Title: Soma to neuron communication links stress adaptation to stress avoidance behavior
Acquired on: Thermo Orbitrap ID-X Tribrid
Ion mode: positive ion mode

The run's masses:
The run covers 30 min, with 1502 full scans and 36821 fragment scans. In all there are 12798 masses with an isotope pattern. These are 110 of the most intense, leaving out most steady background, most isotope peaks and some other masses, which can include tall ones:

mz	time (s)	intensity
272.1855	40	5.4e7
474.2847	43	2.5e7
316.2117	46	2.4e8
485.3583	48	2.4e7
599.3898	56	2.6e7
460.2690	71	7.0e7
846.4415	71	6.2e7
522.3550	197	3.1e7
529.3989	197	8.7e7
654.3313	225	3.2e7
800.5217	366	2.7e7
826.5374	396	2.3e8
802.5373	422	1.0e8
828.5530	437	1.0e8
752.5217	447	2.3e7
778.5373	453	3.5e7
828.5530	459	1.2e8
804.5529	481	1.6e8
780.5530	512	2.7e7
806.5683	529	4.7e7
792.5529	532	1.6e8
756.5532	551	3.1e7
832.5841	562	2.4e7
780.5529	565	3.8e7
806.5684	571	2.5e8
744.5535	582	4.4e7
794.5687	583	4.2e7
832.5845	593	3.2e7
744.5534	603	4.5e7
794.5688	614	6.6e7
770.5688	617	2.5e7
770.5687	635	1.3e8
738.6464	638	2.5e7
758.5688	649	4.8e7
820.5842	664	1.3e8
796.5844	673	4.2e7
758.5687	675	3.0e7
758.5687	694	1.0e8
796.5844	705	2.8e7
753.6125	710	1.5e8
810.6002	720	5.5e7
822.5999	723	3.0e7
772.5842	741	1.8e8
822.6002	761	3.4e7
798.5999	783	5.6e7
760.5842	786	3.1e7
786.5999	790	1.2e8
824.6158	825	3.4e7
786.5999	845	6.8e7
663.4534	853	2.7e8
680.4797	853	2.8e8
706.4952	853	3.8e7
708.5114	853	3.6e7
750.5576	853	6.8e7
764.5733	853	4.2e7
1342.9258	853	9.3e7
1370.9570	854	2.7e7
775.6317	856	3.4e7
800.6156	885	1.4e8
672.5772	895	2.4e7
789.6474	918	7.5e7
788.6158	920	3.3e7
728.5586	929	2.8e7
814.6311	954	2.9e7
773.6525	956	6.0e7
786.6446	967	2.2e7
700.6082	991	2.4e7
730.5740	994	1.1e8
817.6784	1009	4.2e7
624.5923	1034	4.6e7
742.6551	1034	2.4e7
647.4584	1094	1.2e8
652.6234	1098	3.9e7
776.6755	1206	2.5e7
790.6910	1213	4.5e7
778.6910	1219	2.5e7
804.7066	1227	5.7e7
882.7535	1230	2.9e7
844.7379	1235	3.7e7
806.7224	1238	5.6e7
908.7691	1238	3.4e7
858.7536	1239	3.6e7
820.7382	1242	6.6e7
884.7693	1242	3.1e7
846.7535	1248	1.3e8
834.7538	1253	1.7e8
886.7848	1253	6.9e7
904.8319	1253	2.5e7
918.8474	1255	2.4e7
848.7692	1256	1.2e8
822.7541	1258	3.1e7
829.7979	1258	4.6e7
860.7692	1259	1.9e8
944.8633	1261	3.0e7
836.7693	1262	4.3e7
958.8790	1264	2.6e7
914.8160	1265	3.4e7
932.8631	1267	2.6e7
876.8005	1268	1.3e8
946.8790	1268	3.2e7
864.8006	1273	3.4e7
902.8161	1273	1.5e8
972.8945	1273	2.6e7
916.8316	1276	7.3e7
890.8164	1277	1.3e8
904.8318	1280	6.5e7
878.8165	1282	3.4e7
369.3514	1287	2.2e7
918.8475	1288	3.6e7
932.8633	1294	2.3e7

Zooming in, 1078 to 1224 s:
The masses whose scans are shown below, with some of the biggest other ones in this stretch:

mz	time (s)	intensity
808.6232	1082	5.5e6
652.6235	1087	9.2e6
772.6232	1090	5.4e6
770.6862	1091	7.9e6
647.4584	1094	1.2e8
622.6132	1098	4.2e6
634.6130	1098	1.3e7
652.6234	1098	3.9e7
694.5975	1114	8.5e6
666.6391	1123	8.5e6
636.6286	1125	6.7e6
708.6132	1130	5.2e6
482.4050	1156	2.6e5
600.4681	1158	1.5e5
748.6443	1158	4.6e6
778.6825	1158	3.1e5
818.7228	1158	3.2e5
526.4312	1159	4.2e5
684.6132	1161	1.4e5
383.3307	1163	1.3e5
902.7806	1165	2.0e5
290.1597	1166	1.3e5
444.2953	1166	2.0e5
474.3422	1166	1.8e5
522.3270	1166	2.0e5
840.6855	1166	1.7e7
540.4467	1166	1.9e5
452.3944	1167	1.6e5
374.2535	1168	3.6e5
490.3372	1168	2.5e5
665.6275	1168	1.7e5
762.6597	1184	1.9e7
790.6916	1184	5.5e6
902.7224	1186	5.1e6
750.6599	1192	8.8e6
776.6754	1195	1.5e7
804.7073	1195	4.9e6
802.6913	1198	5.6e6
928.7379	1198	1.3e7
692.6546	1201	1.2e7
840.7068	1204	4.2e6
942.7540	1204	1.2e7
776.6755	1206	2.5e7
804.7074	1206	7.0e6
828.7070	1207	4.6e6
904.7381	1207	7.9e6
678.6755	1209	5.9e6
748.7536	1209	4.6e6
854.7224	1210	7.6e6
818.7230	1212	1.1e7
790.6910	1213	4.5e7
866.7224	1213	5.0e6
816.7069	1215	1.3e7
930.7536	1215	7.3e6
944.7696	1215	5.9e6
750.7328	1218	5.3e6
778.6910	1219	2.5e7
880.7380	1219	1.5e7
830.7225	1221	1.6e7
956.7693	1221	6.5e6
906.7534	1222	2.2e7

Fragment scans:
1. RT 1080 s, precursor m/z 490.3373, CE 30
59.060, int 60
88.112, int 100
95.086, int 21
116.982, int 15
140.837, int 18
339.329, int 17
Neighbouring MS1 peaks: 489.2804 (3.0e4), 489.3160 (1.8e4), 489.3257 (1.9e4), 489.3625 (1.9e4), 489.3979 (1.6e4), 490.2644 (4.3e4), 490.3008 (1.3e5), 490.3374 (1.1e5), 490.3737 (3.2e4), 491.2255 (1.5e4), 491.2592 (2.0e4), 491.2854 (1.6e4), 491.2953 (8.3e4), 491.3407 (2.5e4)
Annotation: Low-mass fragments fit 95.086 C7H11+, 88.112 C5H14N+, 59.060 C2H7N2+. The spectrum may be mixed.

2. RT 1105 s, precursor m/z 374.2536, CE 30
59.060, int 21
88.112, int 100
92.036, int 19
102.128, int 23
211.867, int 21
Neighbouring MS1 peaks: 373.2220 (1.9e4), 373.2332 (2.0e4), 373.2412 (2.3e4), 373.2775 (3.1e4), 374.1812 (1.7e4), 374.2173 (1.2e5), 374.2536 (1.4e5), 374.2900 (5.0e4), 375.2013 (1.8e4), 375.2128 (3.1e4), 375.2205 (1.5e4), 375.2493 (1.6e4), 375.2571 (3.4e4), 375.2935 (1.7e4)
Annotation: Ion formula probably C19H36NO6+. This scan alone may not settle the call. Estimated probability 0.83. The spectrum may be mixed.
Fragment ions: 102.128 = C6H16N+; 88.112 = C5H14N+

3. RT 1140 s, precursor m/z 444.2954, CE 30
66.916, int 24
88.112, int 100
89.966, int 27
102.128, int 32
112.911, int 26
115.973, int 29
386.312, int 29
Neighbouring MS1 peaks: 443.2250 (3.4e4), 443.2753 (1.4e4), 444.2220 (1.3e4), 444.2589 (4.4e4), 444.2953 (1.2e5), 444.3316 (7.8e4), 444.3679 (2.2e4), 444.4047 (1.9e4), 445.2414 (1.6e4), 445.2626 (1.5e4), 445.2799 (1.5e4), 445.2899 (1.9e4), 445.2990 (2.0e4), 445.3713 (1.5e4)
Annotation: Low-mass fragments fit 102.128 C6H16N+, 88.112 C5H14N+. Ranked ion formulas (unconfirmed): C23H42NO7+ 0.29. The spectrum may be mixed.

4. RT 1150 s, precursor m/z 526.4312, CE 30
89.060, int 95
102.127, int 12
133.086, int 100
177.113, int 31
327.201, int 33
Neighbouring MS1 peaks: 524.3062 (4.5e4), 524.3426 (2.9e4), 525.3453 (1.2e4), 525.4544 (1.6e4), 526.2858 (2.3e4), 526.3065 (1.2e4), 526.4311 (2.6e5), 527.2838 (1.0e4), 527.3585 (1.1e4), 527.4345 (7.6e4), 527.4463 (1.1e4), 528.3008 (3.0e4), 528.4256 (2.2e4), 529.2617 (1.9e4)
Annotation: Likely formula C27H56O8 ([M+NH4]+, ion C27H60NO8+). Estimated probability 0.98.
Fragment ions: 327.201 = C14H31O8+ loss of C13H29N
Chance of each structure for C27H56O8 [M+NH4]+: 0.19 CCCCCCCCCCCCCOCCOCCOCCOCCOCCOCCOCCO; 0.10 CCCCCCCCCCCC(C)OCCOCCOCCOCCOCCOCCOCCO (in silico); 0.71 other

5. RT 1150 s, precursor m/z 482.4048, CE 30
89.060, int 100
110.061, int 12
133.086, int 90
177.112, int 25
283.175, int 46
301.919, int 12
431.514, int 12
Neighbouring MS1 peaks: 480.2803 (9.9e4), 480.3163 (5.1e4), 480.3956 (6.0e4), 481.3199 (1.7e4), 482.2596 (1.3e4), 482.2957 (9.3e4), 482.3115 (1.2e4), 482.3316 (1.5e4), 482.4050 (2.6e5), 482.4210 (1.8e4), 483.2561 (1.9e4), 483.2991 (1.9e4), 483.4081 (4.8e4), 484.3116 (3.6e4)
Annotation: Likely formula C25H52O7 ([M+NH4]+, ion C25H56NO7+). Estimated probability 0.92.
Fragment ions: 283.175 = C12H27O7+ loss of C13H29N
Chance of each structure for C25H52O7 [M+NH4]+: 0.28 CCCCCCCCCCCCCOCCOCCOCCOCCOCCOCCO; 0.06 CCCCCCCCCCCC(C)OCCOCCOCCOCCOCCOCCO (in silico); 0.66 other

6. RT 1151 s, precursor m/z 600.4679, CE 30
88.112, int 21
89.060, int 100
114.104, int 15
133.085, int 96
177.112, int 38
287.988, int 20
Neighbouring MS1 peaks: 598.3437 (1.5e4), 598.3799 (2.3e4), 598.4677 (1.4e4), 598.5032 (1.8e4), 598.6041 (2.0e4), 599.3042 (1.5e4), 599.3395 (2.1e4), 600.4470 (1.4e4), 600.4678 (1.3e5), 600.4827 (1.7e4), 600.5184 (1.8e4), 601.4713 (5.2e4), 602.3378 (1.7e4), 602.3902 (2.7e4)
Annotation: Composition C30H66NO10+; not identified further. Estimated probability 0.99.
Fragment ions: 177.112 = C8H17O4+; 133.085 = C6H13O3+; 89.060 = C4H9O2+

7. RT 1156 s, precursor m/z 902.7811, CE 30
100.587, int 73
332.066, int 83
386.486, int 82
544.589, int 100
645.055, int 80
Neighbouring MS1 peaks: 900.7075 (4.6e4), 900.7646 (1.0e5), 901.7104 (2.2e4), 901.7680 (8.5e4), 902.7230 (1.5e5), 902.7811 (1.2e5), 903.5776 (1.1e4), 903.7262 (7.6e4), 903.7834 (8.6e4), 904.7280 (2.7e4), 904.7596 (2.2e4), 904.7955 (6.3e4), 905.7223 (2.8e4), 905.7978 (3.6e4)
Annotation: Composition C56H104NO7+; not identified further. This scan alone may not settle the call. Some main peaks are unassigned, so the spectrum may be mixed. The spectrum may be mixed.

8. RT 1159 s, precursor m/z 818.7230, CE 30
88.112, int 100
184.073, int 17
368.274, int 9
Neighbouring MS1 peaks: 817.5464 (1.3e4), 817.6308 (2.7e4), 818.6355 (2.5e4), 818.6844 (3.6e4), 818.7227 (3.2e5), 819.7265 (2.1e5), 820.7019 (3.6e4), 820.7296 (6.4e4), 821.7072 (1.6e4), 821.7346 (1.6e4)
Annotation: Ion formula probably C51H96NO6+. Estimated probability 0.54.

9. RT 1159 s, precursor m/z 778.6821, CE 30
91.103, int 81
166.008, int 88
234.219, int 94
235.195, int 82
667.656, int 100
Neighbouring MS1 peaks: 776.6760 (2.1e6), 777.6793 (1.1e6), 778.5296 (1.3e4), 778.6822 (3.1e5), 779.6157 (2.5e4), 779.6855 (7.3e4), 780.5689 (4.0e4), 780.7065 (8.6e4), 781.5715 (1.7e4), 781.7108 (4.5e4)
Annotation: Ion formula probably C48H90NO6+. The selected precursor is its M+2 isotope peak.

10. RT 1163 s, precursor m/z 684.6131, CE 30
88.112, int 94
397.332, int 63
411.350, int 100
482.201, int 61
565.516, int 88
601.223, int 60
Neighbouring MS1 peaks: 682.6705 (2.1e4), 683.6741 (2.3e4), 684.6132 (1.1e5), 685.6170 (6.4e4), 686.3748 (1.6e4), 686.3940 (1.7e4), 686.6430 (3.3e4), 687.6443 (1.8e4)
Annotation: Ion formula probably C41H82NO6+.

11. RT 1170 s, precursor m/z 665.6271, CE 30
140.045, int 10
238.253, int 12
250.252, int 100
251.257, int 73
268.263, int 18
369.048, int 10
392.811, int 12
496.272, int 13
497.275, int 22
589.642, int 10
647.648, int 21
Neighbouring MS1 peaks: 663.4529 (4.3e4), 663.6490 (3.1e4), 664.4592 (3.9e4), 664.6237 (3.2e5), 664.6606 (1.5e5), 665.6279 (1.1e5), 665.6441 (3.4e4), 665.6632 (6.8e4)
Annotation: Composition C42H82NO4+; not identified further. The selected precursor is its M+1 isotope peak.

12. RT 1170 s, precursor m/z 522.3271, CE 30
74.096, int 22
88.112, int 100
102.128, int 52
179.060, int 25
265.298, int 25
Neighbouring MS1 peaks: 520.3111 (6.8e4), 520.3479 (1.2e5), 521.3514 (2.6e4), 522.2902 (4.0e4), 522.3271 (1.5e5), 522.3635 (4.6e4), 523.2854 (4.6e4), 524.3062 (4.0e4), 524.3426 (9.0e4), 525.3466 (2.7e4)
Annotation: Low-mass fragments fit 102.128 C6H16N+, 88.112 C5H14N+.

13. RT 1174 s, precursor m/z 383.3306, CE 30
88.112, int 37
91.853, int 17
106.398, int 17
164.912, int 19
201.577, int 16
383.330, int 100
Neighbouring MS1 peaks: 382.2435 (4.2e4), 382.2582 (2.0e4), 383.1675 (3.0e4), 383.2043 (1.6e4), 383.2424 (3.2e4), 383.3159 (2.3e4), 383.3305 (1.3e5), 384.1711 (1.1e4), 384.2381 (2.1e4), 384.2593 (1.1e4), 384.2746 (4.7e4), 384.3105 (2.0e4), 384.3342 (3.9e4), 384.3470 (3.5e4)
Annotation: Ion formula probably C27H43O+. This scan alone may not settle the call. Some main peaks are unassigned, so the spectrum may be mixed.

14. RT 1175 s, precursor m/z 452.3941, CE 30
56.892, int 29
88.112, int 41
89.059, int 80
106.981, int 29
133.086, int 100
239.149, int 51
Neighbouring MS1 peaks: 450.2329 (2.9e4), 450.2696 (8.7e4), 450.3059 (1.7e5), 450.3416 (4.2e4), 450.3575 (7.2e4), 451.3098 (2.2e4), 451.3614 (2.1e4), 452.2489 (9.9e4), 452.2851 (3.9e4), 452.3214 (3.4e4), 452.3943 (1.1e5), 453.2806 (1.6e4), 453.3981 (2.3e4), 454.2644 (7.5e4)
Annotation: Ion formula probably C24H54NO6+. Estimated probability 0.80. The spectrum may be mixed.
Fragment ions: 239.149 = C10H23O6+

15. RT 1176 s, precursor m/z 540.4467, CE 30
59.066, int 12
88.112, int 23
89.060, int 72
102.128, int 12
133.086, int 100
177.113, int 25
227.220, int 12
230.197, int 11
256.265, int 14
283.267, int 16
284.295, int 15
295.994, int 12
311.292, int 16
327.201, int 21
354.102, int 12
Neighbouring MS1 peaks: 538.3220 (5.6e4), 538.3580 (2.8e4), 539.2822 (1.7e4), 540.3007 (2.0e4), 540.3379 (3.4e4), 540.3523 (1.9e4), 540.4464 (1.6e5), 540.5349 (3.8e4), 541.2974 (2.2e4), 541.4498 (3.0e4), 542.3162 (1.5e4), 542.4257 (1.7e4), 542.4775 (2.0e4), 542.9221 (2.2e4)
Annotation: Ion formula probably C28H62NO8+. Estimated probability 0.69. Likely class: Organooxygen compounds.
Fragment ions: 327.201 = C14H31O8+; 284.295 = C18H38NO+

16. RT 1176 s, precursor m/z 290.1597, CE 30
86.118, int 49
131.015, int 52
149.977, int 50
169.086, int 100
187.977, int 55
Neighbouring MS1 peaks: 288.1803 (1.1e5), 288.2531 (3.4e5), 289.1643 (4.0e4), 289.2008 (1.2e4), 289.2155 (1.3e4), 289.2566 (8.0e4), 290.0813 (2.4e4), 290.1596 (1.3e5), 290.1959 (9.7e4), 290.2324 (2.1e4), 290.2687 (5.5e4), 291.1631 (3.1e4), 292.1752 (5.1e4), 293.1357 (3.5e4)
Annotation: Ion formula probably C13H24NO6+. This scan alone may not settle the call. Some main peaks are unassigned, so the spectrum may be mixed. The spectrum may be mixed.

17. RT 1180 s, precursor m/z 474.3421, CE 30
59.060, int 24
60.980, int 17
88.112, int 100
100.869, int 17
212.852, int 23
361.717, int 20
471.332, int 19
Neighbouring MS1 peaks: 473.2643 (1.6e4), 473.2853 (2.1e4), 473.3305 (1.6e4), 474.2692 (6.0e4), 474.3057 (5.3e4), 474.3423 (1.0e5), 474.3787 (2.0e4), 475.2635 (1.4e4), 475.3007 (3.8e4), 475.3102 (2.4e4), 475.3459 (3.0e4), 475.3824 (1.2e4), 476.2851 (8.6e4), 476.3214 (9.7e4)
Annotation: Low-mass fragments fit 88.112 C5H14N+, 59.060 C2H7N2+. The spectrum may be mixed.

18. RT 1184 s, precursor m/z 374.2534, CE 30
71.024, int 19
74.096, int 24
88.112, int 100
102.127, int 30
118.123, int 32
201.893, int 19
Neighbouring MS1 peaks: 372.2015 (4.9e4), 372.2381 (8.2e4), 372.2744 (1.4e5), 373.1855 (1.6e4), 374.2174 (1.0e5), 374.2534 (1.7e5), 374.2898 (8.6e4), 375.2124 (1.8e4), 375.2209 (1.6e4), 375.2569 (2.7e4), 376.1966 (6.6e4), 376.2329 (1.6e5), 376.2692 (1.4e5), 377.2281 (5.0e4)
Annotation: Ion formula probably C19H36NO6+. Estimated probability 0.57. The spectrum may be mixed.
Fragment ions: 118.123 = C6H16NO+; 102.127 = C6H16N+; 88.112 = C5H14N+; 74.096 = C4H12N+

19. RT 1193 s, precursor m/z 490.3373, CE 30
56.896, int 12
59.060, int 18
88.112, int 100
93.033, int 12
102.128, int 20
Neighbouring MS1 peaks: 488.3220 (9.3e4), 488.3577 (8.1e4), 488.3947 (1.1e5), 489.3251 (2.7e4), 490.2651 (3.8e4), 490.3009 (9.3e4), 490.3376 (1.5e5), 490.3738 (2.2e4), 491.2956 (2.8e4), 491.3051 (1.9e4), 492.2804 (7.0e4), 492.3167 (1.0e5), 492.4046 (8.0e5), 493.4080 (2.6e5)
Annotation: Low-mass fragments fit 102.128 C6H16N+, 88.112 C5H14N+, 59.060 C2H7N2+. The spectrum may be mixed.

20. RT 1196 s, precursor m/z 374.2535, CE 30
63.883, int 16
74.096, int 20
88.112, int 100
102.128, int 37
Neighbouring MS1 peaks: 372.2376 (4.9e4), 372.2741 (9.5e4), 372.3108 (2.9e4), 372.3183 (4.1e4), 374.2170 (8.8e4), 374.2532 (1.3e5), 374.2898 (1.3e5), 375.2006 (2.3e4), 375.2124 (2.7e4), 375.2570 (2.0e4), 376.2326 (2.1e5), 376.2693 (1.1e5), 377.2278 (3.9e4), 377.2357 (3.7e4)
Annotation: Ion formula probably C19H36NO6+. Estimated probability 0.57. The spectrum may be mixed.
Fragment ions: 102.128 = C6H16N+; 88.112 = C5H14N+; 74.096 = C4H12N+

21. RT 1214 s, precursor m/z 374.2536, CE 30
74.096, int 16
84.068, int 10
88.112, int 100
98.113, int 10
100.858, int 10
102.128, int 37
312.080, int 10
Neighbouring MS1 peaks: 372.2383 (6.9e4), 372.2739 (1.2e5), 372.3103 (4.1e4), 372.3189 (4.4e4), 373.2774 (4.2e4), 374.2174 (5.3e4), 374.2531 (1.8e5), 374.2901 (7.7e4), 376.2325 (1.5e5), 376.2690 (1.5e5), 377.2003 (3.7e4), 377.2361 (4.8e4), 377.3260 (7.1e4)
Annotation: Ion formula probably C19H36NO6+. Estimated probability 0.57.
Fragment ions: 102.128 = C6H16N+; 88.112 = C5H14N+; 74.096 = C4H12N+

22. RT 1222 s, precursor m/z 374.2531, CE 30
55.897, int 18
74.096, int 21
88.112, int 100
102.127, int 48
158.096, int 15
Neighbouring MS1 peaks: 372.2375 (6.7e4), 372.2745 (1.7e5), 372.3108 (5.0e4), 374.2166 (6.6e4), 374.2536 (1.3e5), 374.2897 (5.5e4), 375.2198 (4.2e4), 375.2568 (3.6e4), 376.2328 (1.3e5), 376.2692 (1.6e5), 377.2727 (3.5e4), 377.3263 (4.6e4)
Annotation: Ion formula probably C19H36NO6+. Estimated probability 0.57.
Fragment ions: 158.096 = C11H12N+; 102.127 = C6H16N+; 88.112 = C5H14N+; 74.096 = C4H12N+

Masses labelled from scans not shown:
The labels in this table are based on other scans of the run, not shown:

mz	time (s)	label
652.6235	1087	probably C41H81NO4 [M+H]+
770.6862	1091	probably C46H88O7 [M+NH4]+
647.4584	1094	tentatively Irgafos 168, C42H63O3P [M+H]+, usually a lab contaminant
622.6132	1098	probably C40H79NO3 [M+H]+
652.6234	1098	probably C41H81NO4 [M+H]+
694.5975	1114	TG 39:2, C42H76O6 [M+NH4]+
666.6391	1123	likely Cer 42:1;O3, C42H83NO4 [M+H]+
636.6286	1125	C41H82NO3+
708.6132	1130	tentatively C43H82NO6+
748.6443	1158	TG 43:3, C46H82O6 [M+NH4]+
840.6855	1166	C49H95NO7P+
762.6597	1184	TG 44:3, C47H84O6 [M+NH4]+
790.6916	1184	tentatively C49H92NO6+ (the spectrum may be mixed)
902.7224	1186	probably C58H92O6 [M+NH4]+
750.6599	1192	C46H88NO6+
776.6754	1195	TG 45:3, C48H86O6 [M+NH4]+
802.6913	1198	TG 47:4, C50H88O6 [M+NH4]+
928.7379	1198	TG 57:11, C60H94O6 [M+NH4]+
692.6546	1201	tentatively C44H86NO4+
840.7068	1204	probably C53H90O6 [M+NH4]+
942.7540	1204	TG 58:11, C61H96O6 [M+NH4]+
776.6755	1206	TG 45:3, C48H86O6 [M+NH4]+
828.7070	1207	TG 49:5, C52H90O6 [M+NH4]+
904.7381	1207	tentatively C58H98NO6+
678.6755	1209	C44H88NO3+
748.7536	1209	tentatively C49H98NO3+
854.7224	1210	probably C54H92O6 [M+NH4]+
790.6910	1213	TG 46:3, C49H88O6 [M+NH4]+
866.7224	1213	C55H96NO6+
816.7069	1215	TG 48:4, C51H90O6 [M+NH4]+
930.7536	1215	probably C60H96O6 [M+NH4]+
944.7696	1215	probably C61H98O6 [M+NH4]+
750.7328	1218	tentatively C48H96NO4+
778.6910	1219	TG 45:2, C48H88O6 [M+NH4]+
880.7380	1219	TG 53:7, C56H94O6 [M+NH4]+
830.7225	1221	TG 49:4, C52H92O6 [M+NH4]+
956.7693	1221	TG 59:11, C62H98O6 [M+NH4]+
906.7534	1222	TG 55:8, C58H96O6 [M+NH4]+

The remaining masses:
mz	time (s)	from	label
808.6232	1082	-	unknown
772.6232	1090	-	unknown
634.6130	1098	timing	probably [M+H-H2O]+ of the molecule that gives 652.6234 (C41H81NO4)
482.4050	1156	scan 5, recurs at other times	probably C25H52O7 [M+NH4]+ (perhaps background, or a peak's tail)
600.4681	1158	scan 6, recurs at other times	C30H66NO10+ (perhaps background, or a peak's tail)
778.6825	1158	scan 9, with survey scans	probably an isotope peak of 776.6760
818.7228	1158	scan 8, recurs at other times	tentatively C51H96NO6+ (perhaps background, or a peak's tail)
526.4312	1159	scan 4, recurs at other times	probably C27H56O8 [M+NH4]+ (perhaps background, or a peak's tail)
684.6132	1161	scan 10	tentatively C41H82NO6+
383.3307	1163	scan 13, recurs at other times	tentatively C27H43O+ (the spectrum may be mixed) (perhaps background, or a peak's tail)
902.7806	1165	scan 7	probably C56H104NO7+ (the spectrum may be mixed)
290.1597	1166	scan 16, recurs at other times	tentatively C13H24NO6+ (the spectrum may be mixed) (perhaps background, or a peak's tail)
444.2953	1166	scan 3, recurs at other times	unknown (perhaps background, or a peak's tail)
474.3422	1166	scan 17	unknown
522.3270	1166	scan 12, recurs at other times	unknown (perhaps background, or a peak's tail)
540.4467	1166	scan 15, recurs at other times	tentatively C28H62NO8+ (perhaps background, or a peak's tail)
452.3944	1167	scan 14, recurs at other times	tentatively C24H54NO6+ (the spectrum may be mixed) (perhaps background, or a peak's tail)
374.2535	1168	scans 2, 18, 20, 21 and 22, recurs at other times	tentatively C19H36NO6+ (the spectrum may be mixed) (perhaps background, or a peak's tail)
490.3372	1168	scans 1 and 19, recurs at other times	unknown (perhaps background, or a peak's tail)
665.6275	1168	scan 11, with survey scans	probably an isotope peak of 664.6238
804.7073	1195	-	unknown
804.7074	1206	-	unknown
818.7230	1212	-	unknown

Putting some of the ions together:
- At 1098 s, 2 masses probably come from one molecule, C41H81NO4: 652.6234 [M+H]+ and 634.6130 [M+H-H2O]+.